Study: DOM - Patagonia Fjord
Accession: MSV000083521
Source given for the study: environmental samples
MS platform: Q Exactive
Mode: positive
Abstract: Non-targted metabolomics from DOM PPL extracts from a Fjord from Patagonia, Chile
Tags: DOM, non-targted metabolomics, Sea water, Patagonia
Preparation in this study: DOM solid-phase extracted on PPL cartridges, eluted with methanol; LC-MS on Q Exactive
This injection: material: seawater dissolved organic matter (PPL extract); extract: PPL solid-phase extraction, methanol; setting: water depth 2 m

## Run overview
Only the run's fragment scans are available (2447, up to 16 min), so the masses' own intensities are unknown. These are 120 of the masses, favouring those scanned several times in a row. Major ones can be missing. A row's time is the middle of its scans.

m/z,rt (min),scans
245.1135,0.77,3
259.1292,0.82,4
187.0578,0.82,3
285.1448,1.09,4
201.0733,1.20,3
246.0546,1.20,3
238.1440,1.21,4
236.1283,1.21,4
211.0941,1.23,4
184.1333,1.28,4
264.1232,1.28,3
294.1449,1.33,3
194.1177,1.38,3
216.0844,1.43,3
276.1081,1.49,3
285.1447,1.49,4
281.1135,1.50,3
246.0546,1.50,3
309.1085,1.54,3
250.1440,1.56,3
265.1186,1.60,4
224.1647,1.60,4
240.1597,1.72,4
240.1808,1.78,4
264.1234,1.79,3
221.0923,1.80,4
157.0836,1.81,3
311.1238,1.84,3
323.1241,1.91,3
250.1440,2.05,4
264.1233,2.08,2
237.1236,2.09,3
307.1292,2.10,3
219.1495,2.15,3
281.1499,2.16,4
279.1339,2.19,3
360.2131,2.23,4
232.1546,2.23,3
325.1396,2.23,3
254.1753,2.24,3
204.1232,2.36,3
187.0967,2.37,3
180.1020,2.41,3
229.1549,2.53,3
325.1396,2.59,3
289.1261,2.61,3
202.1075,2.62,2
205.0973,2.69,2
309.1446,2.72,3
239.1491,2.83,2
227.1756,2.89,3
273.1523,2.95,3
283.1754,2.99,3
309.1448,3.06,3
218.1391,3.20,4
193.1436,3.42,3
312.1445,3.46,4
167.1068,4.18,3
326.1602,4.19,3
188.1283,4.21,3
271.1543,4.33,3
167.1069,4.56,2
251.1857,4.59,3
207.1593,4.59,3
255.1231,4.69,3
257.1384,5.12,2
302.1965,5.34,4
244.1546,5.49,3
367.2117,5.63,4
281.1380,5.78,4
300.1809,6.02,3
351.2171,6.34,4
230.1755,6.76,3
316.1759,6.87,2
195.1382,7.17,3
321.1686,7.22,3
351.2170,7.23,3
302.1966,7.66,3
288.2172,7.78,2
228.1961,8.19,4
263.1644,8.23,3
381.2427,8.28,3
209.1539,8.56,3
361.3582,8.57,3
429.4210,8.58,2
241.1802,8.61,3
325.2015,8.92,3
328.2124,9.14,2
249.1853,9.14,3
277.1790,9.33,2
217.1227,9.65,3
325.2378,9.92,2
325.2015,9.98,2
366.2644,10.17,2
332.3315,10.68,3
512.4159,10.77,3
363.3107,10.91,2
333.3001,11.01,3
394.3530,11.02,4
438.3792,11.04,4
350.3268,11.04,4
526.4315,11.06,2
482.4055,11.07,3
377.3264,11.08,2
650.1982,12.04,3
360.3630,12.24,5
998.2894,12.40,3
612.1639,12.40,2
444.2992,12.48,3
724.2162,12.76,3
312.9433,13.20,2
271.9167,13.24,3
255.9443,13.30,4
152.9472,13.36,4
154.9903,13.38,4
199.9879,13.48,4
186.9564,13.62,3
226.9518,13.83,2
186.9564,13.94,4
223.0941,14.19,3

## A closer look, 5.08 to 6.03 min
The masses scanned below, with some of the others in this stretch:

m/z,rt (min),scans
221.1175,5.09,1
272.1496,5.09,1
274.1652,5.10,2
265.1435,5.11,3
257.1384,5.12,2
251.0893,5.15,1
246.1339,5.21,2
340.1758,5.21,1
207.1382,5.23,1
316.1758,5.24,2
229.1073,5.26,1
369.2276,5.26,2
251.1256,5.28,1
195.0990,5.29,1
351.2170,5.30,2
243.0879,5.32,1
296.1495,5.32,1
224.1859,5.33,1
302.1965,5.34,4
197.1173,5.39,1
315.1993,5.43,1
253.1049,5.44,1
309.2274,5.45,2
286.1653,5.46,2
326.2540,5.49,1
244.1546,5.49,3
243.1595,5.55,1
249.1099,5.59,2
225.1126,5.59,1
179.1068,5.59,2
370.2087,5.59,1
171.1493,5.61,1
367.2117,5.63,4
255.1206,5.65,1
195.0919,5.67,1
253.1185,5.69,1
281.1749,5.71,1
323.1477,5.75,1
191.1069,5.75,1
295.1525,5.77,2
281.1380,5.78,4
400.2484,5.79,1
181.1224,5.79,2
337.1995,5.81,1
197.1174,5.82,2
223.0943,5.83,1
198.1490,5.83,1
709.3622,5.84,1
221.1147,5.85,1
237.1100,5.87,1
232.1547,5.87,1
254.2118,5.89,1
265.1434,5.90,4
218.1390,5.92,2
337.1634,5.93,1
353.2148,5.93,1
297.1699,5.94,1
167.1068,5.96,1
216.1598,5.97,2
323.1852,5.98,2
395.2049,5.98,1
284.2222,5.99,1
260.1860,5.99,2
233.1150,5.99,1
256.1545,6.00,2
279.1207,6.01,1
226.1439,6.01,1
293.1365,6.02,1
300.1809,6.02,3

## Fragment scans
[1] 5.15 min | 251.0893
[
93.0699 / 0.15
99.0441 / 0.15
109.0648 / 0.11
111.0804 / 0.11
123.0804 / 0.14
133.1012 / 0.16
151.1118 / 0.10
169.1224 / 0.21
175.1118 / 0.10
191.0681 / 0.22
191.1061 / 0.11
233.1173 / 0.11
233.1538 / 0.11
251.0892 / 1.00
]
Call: Likely formula C11H16O5 ([M+Na]+, ion C11H16NaO5+).
Fragment ions:
- 251.0892: precursor
- 191.0681: C9H12NaO3+ loss of C2H4O2
- 111.0804: C7H11O+
- 109.0648: C7H9O+
- 99.0441: C5H7O2+
- 93.0699: C7H9+

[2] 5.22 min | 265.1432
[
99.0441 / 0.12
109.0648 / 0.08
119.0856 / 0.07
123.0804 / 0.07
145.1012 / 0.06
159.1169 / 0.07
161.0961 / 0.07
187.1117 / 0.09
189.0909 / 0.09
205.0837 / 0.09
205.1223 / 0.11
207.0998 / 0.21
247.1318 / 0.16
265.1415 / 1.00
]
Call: Losses from the precursor: H2O to 247.1318, C2H4O2 to 205.1223, C6H10O4 to 119.0856. Small ions: 159.1169 C12H15+, 145.1012 C11H13+, 119.0856 C9H11+, 109.0648 C7H9O+, 99.0441 C5H7O2+. No confident formula. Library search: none.

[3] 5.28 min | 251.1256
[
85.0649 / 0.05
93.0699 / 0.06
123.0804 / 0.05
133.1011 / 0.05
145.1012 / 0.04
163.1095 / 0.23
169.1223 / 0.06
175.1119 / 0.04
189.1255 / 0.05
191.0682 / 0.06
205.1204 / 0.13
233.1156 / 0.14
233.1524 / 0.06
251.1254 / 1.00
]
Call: Likely formula C12H20O4 ([M+Na]+, ion C12H20NaO4+).
Fragment ions:
- 251.1254: precursor
- 233.1156: C12H18NaO3+ loss of H2O
- 205.1204: C11H18NaO2+ loss of CH2O2
- 191.0682: C9H12NaO3+ loss of C3H8O
- 189.1255: C11H18NaO+ loss of CH2O3
- 175.1119: C12H15O+
- 169.1223: C10H17O2+ loss of C2H3NaO2
- 163.1095: C9H16NaO+ loss of C3H4O3
- 145.1012: C11H13+
- 93.0699: C7H9+
- 85.0649: C5H9O+

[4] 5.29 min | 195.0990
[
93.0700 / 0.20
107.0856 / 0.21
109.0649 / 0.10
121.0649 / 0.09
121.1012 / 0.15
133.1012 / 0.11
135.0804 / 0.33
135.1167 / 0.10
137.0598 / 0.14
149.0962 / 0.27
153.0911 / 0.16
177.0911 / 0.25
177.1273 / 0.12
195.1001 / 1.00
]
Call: Tentative composition C9H16NaO3+.
Fragment ions:
- 195.1001: precursor
- 153.0911: C9H13O2+
- 135.0804: C9H11O+
- 121.0649: C8H9O+
- 109.0649: C7H9O+
- 107.0856: C8H11+
- 93.0700: C7H9+

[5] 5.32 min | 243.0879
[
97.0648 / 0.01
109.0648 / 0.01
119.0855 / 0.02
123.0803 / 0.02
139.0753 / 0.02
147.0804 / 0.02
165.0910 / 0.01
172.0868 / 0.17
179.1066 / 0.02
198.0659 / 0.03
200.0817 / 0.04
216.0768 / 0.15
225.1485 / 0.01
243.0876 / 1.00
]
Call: [M+H]+ of C12H10N4O2; probably lumichrome, Cc1cc2nc3[nH]c(=O)[nH]c(=O)c3nc2cc1C or a near isomer.
Fragment ions:
- 243.0876: precursor
- 216.0768: C11H10N3O2+ loss of HCN
- 200.0817: C11H10N3O+ loss of HNCO
- 198.0659: C11H8N3O+ loss of CH3NO
- 172.0868: C10H10N3+ loss of C2HNO2
- 147.0804: C10H11O+ loss of C2N4O
- 119.0855: C9H11+

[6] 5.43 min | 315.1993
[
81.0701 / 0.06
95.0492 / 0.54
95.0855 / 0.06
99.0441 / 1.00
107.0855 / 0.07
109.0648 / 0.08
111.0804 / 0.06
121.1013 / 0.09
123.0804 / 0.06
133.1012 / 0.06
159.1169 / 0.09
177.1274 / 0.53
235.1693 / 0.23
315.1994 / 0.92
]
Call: Formula candidates: C17H31O3S+, score 0.58. If C17H31O3S+: assigned ions: 235.1693 C15H23O2+, 177.1274 C12H17O+, 159.1169 C12H15+, 111.0804 C7H11O+, 109.0648 C7H9O+, 107.0855 C8H11+, 99.0441 C5H7O2+, 95.0855 C7H11+, 95.0492 C6H7O+, 81.0701 C6H9+. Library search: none.

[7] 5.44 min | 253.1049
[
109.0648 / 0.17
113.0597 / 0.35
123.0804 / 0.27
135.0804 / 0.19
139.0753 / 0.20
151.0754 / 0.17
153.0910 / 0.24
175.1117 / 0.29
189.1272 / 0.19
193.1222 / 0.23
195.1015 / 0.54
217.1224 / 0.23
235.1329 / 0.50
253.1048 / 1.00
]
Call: Tentative composition C11H18NaO5+. The call may need more than this one scan.
Fragment ions:
- 253.1048: precursor
- 195.1015: C11H15O3+
- 153.0910: C9H13O2+
- 151.0754: C9H11O2+
- 139.0753: C8H11O2+
- 135.0804: C9H11O+
- 113.0597: C6H9O2+
- 109.0648: C7H9O+

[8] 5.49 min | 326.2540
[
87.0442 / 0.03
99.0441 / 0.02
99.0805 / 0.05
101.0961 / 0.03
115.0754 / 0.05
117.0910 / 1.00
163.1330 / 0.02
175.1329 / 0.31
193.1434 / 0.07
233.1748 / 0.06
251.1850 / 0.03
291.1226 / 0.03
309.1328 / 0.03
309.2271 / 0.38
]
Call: Tentatively PPG (5), CC(O)COC(C)COC(C)COC(C)COC(C)CO or a related isomer (C15H32O6, [M+NH4]+). Likely class: Organooxygen compounds.
Fragment ions:
- 309.2271: C15H33O6+ loss of NH3
- 233.1748: C12H25O4+
- 193.1434: C9H21O4+
- 175.1329: C9H19O3+
- 117.0910: C6H13O2+
- 115.0754: C6H11O2+
- 99.0805: C6H11O+
Possible structures for C15H32O6 [M+NH4]+ (probability):
- PPG (5), CC(O)COC(C)COC(C)COC(C)COC(C)CO, p=0.33
- OCCCOCCCOCCCOCCCOCCCO, p=0.22
- CC(O)COCC(C)OCC(C)OCC(C)OCC(C)O (in silico), p=0.06
- CC(O)COC(C)COCC(C)OCC(C)OCC(C)O, p=0.04
- CC(O)COCC(C)OC(C)COCC(C)OC(C)CO, p=0.03
- something else, p=0.32

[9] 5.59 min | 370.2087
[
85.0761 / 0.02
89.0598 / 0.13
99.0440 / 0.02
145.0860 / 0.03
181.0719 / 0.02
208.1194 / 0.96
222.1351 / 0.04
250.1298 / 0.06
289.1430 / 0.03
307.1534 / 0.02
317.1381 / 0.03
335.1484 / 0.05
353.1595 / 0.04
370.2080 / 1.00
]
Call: Small ions: 89.0598 C4H9O2+. No confident formula. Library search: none.

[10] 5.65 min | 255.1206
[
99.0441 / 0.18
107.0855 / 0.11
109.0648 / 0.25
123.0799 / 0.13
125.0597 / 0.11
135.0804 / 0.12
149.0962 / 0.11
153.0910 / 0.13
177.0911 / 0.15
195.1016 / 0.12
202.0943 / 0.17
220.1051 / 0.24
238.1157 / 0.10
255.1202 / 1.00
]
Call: Tentative composition C11H20NaO5+. This ion alone may not settle the call.
Fragment ions:
- 255.1202: precursor
- 195.1016: C11H15O3+
- 177.0911: C11H13O2+
- 153.0910: C9H13O2+
- 149.0962: C10H13O+
- 135.0804: C9H11O+
- 125.0597: C7H9O2+
- 109.0648: C7H9O+
- 107.0855: C8H11+
- 99.0441: C5H7O2+

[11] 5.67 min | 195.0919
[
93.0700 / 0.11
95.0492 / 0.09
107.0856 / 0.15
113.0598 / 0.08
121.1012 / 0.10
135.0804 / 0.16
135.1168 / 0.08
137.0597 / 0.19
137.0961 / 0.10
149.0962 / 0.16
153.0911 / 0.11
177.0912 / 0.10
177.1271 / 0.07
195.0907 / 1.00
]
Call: Ion formula C13H11N2+; adduct and structure open.

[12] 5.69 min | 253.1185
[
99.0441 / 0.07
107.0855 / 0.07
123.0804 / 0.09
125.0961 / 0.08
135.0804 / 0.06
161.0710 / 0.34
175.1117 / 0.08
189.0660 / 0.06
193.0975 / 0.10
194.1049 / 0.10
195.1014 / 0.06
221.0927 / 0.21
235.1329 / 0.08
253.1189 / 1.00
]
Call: Likely formula C12H16N2O4 ([M+H]+, ion C12H17N2O4+).
Fragment ions:
- 253.1189: precursor
- 221.0927: C11H13N2O3+ loss of CH4O
- 195.1014: C11H15O3+ loss of CH2N2O
- 194.1049: C10H14N2O2+•
- 193.0975: C10H13N2O2+ loss of C2H4O2
- 189.0660: C10H9N2O2+
- 161.0710: C9H9N2O+ loss of C3H8O3
- 135.0804: C9H11O+
- 125.0961: C8H13O+
- 107.0855: C8H11+
- 99.0441: C5H7O2+

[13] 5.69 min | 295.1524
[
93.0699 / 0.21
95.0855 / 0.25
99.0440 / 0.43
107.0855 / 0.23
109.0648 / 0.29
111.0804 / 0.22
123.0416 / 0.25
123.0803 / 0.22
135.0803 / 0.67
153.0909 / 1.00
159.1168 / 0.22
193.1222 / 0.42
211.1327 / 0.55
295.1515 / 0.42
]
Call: Tentative composition C14H24NaO5+. A better scan would help confirm this.
Fragment ions:
- 295.1515: precursor
- 211.1327: C12H19O3+ loss of C2H5NaO2
- 193.1222: C12H17O2+
- 159.1168: C12H15+
- 153.0909: C9H13O2+
- 135.0803: C9H11O+
- 123.0416: C5H8NaO2+
- 111.0804: C7H11O+
- 109.0648: C7H9O+
- 107.0855: C8H11+
- 99.0440: C5H7O2+
- 95.0855: C7H11+
- 93.0699: C7H9+

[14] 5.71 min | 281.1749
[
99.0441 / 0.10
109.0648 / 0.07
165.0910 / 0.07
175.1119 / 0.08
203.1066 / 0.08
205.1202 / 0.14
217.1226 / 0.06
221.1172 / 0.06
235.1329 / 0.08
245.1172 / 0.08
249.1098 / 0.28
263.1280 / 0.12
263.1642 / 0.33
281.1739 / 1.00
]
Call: Likely formula C16H24O4 ([M+H]+, ion C16H25O4+).
Fragment ions:
- 281.1739: precursor
- 263.1642: C16H23O3+ loss of H2O
- 235.1329: C14H19O3+ loss of C2H6O
- 221.1172: C13H17O3+ loss of C3H8O
- 217.1226: C14H17O2+
- 203.1066: C13H15O2+
- 175.1119: C12H15O+
- 165.0910: C10H13O2+
- 109.0648: C7H9O+
- 99.0441: C5H7O2+

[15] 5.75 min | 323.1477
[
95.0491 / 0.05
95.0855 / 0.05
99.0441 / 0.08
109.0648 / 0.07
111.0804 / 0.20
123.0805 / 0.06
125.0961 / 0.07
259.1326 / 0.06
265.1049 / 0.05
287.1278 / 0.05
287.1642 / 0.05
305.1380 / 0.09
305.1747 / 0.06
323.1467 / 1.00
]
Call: Tentative composition C15H24NaO6+. This ion alone may not settle the call.
Fragment ions:
- 323.1467: precursor
- 265.1049: C12H18NaO5+ loss of C3H6O
- 125.0961: C8H13O+
- 111.0804: C7H11O+
- 109.0648: C7H9O+
- 99.0441: C5H7O2+
- 95.0855: C7H11+
- 95.0491: C6H7O+

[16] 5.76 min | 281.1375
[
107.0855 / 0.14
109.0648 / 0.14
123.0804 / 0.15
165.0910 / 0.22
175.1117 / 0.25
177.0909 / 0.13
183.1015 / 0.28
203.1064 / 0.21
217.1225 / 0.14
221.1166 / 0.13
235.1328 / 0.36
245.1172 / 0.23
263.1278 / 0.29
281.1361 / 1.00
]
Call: Losses from the precursor: H2O to 263.1278, 2 H2O to 245.1172, CH2O2 to 235.1328, C2H4O2 to 221.1166. Small ions: 165.0910 C10H13O2+, 109.0648 C7H9O+, 107.0855 C8H11+. No confident formula. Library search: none.

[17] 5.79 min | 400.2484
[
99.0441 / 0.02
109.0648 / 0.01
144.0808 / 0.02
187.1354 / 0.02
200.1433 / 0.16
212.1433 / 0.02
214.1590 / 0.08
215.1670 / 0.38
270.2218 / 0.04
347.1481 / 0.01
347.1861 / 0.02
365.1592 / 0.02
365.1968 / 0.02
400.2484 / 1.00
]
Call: Tentative composition C24H34NO4+.
Fragment ions:
- 400.2484: precursor
- 270.2218: C19H28N+
- 215.1670: C15H21N+•
- 214.1590: C15H20N+
- 212.1433: C15H18N+
- 200.1433: C14H18N+
- 144.0808: C10H10N+
- 99.0441: C5H7O2+

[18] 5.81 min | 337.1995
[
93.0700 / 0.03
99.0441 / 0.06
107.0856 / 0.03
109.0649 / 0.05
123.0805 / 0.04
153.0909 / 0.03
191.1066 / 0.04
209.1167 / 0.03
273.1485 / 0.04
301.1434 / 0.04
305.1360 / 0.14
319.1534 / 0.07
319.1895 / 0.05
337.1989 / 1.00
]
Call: Losses from the precursor: H2O to 319.1895. Small ions: 153.0909 C9H13O2+, 109.0649 C7H9O+, 107.0856 C8H11+, 99.0441 C5H7O2+, 93.0700 C7H9+. No confident formula. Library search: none.

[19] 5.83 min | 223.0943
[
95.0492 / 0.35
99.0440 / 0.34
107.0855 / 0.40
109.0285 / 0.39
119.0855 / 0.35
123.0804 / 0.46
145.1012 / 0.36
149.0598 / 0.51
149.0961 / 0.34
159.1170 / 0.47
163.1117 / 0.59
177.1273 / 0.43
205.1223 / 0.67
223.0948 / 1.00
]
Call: Likely formula C10H16O4 ([M+Na]+, ion C10H16NaO4+).
Fragment ions:
- 223.0948: precursor
- 149.0961: C10H13O+
- 149.0598: C9H9O2+
- 119.0855: C9H11+
- 109.0285: C6H5O2+
- 107.0855: C8H11+
- 99.0440: C5H7O2+
- 95.0492: C6H7O+

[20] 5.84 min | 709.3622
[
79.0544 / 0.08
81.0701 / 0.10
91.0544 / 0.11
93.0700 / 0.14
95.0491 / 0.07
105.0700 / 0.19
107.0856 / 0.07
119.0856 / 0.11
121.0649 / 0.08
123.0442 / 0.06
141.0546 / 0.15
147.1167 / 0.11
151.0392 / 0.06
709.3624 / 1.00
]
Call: Formula candidates: C37H57O11S+, score 0.59. Top candidate: [M+H]+ of C37H56O11S. If C37H57O11S+: fragments: 151.0392 C8H7O3+, 147.1167 C11H15+, 141.0546 C7H9O3+, 123.0442 C7H7O2+, 121.0649 C8H9O+, 119.0856 C9H11+, 107.0856 C8H11+, 105.0700 C8H9+, 95.0491 C6H7O+, 93.0700 C7H9+, 91.0544 C7H7+, 81.0701 C6H9+, 79.0544 C6H7+. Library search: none.

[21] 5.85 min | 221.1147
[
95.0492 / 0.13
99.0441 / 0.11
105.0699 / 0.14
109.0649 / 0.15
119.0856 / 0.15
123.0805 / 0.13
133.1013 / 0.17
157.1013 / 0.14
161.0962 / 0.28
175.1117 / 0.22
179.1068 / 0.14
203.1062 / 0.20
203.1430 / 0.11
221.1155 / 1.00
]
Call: Likely formula C11H18O3 ([M+Na]+, ion C11H18NaO3+). A better scan would help confirm this.
Fragment ions:
- 221.1155: precursor
- 179.1068: C11H15O2+
- 161.0962: C11H13O+
- 119.0856: C9H11+
- 109.0649: C7H9O+
- 105.0699: C8H9+
- 99.0441: C5H7O2+
- 95.0492: C6H7O+

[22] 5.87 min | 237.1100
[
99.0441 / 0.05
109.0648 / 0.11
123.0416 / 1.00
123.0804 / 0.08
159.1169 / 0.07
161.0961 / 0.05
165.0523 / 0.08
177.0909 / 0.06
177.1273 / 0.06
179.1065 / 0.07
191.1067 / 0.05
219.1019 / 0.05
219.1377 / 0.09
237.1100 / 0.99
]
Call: Likely formula C11H18O4 ([M+Na]+, ion C11H18NaO4+).
Fragment ions:
- 237.1100: precursor
- 179.1065: C11H15O2+
- 177.0909: C11H13O2+
- 165.0523: C7H10NaO3+ loss of C4H8O
- 161.0961: C11H13O+
- 123.0416: C5H8NaO2+
- 109.0648: C7H9O+
- 99.0441: C5H7O2+

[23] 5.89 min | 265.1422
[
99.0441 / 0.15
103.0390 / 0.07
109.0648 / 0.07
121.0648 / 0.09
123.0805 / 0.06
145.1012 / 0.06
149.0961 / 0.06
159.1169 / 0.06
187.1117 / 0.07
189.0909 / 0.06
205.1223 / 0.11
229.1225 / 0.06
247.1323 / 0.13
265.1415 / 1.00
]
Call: Losses from the precursor: H2O to 247.1323. Small ions: 159.1169 C12H15+, 149.0961 C10H13O+, 145.1012 C11H13+, 121.0648 C8H9O+, 109.0648 C7H9O+, 103.0390 C4H7O3+, 99.0441 C5H7O2+. No confident formula. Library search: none.

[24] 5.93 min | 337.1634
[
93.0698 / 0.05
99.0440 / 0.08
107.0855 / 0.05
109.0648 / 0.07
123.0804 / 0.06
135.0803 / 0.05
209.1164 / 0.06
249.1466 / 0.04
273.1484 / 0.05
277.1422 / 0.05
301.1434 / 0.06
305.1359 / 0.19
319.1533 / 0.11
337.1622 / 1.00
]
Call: Likely formula C16H26O6 ([M+Na]+, ion C16H26NaO6+). A better scan would help confirm this.
Fragment ions:
- 337.1622: precursor
- 305.1359: C15H22NaO5+ loss of CH4O
- 249.1466: C13H22NaO3+ loss of C3H4O3
- 209.1164: C12H17O3+
- 135.0803: C9H11O+
- 109.0648: C7H9O+
- 107.0855: C8H11+
- 99.0440: C5H7O2+
- 93.0698: C7H9+

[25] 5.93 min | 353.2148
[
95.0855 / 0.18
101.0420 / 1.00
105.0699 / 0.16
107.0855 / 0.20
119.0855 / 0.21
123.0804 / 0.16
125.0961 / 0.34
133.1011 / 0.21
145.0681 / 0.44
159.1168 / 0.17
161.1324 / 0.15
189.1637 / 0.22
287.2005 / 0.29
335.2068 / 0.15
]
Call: Formula candidates: C20H33O3S+, score 0.72. If C20H33O3S+: fragment formulas: 287.2005 C19H27O2+, 189.1637 C14H21+, 161.1324 C12H17+, 159.1168 C12H15+, 145.0681 C7H13OS+, 125.0961 C8H13O+, 119.0855 C9H11+, 107.0855 C8H11+, 105.0699 C8H9+, 101.0420 C5H9S+, 95.0855 C7H11+. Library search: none.

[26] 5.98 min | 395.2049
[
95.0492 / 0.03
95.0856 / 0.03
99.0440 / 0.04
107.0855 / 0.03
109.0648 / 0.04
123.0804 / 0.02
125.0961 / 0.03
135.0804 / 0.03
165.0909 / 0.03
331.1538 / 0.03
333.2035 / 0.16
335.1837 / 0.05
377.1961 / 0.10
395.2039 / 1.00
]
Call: Tentative composition C19H32NaO7+. The call may need more than this one scan.
Fragment ions:
- 395.2039: precursor
- 335.1837: C17H28NaO5+ loss of C2H4O2
- 333.2035: C18H30NaO4+ loss of CH2O3
- 165.0909: C10H13O2+
- 135.0804: C9H11O+
- 125.0961: C8H13O+
- 109.0648: C7H9O+
- 107.0855: C8H11+
- 99.0440: C5H7O2+
- 95.0856: C7H11+
- 95.0492: C6H7O+

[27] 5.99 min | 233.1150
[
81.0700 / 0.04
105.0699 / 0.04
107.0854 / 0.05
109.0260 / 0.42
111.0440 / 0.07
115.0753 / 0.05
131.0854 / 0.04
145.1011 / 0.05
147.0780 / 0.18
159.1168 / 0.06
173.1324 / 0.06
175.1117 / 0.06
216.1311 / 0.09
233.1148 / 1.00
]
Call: Likely formula C12H18O3 ([M+Na]+, ion C12H18NaO3+).
Fragment ions:
- 233.1148: precursor
- 175.1117: C12H15O+
- 159.1168: C12H15+
- 147.0780: C8H12NaO+ loss of C4H6O2
- 145.1011: C11H13+
- 131.0854: C10H11+
- 115.0753: C6H11O2+
- 111.0440: C6H7O2+
- 109.0260: C4H6NaO2+
- 107.0854: C8H11+
- 105.0699: C8H9+
- 81.0700: C6H9+

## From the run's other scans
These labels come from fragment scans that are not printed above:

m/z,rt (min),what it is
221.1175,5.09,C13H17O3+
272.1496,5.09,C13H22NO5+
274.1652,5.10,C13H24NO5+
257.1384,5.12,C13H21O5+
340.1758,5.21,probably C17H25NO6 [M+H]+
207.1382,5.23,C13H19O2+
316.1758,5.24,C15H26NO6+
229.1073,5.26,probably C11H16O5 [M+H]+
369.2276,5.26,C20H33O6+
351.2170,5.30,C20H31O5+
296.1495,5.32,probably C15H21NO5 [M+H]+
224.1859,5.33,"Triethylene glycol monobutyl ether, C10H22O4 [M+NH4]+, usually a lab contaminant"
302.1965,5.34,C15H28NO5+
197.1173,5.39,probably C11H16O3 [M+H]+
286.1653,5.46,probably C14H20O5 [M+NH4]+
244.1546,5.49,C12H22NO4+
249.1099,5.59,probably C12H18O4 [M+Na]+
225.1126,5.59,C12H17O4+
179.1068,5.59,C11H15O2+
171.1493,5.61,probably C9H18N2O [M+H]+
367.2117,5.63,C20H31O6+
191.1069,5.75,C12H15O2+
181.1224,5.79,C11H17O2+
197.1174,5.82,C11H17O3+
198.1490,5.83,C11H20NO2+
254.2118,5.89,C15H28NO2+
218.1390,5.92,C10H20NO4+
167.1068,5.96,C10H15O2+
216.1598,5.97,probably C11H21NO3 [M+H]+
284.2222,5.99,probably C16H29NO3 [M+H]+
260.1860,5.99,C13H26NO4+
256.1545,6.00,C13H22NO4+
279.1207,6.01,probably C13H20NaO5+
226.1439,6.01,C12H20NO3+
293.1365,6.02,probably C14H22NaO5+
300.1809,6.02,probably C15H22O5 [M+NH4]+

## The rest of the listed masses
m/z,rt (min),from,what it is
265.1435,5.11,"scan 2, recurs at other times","no label (perhaps background, or a peak's tail)"
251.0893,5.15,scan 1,probably C11H16O5 [M+Na]+
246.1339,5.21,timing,probably [M+NH4]+ of the molecule that gives 251.0893 (C11H16O5)
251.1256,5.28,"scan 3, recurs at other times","probably C12H20O4 [M+Na]+ (perhaps background, or a peak's tail)"
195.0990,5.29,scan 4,tentatively C9H16NaO3+
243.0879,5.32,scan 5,"likely lumichrome or an isomer, C12H10N4O2 [M+H]+"
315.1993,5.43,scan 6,no label
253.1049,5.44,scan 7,tentatively C11H18NaO5+
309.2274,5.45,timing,"probably [M+H]+ of the molecule that gives 326.2540 (tentatively PPG (5) or an isomer), usually a lab contaminant"
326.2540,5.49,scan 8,"tentatively PPG (5) or an isomer, C15H32O6 [M+NH4]+, usually a lab contaminant"
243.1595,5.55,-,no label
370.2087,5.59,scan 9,no label
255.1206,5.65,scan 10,tentatively C11H20NaO5+
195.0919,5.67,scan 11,probably C13H11N2+
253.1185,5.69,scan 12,probably C12H16N2O4 [M+H]+
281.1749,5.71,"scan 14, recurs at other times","probably C16H24O4 [M+H]+ (perhaps background, or a peak's tail)"
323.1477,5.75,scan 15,tentatively C15H24NaO6+
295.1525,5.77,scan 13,tentatively C14H24NaO5+
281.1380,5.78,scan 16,no label
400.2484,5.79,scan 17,tentatively C24H34NO4+
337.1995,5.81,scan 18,no label
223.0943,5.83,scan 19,probably C10H16O4 [M+Na]+
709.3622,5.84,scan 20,no label
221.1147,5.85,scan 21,probably C11H18O3 [M+Na]+
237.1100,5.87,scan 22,probably C11H18O4 [M+Na]+
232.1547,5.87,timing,probably [M+NH4]+ of the molecule that gives 237.1100 (C11H18O4)
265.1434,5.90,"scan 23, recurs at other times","no label (perhaps background, or a peak's tail)"
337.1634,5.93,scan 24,probably C16H26O6 [M+Na]+
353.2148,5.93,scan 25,no label
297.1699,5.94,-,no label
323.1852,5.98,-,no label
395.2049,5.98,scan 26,tentatively C19H32NaO7+
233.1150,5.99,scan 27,probably C12H18O3 [M+Na]+

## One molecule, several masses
- At 5.15 min, 2 masses probably come from one molecule, C11H16O5: 251.0893 [M+Na]+ and 246.1339 [M+NH4]+.
- At 5.49 min, 2 masses probably come from one molecule, tentatively PPG (5) or an isomer (C15H32O6), usually a lab contaminant: 326.2540 [M+NH4]+ and 309.2274 [M+H]+.
- At 5.87 min, 2 masses probably come from one molecule, C11H18O4: 237.1100 [M+Na]+ and 232.1547 [M+NH4]+.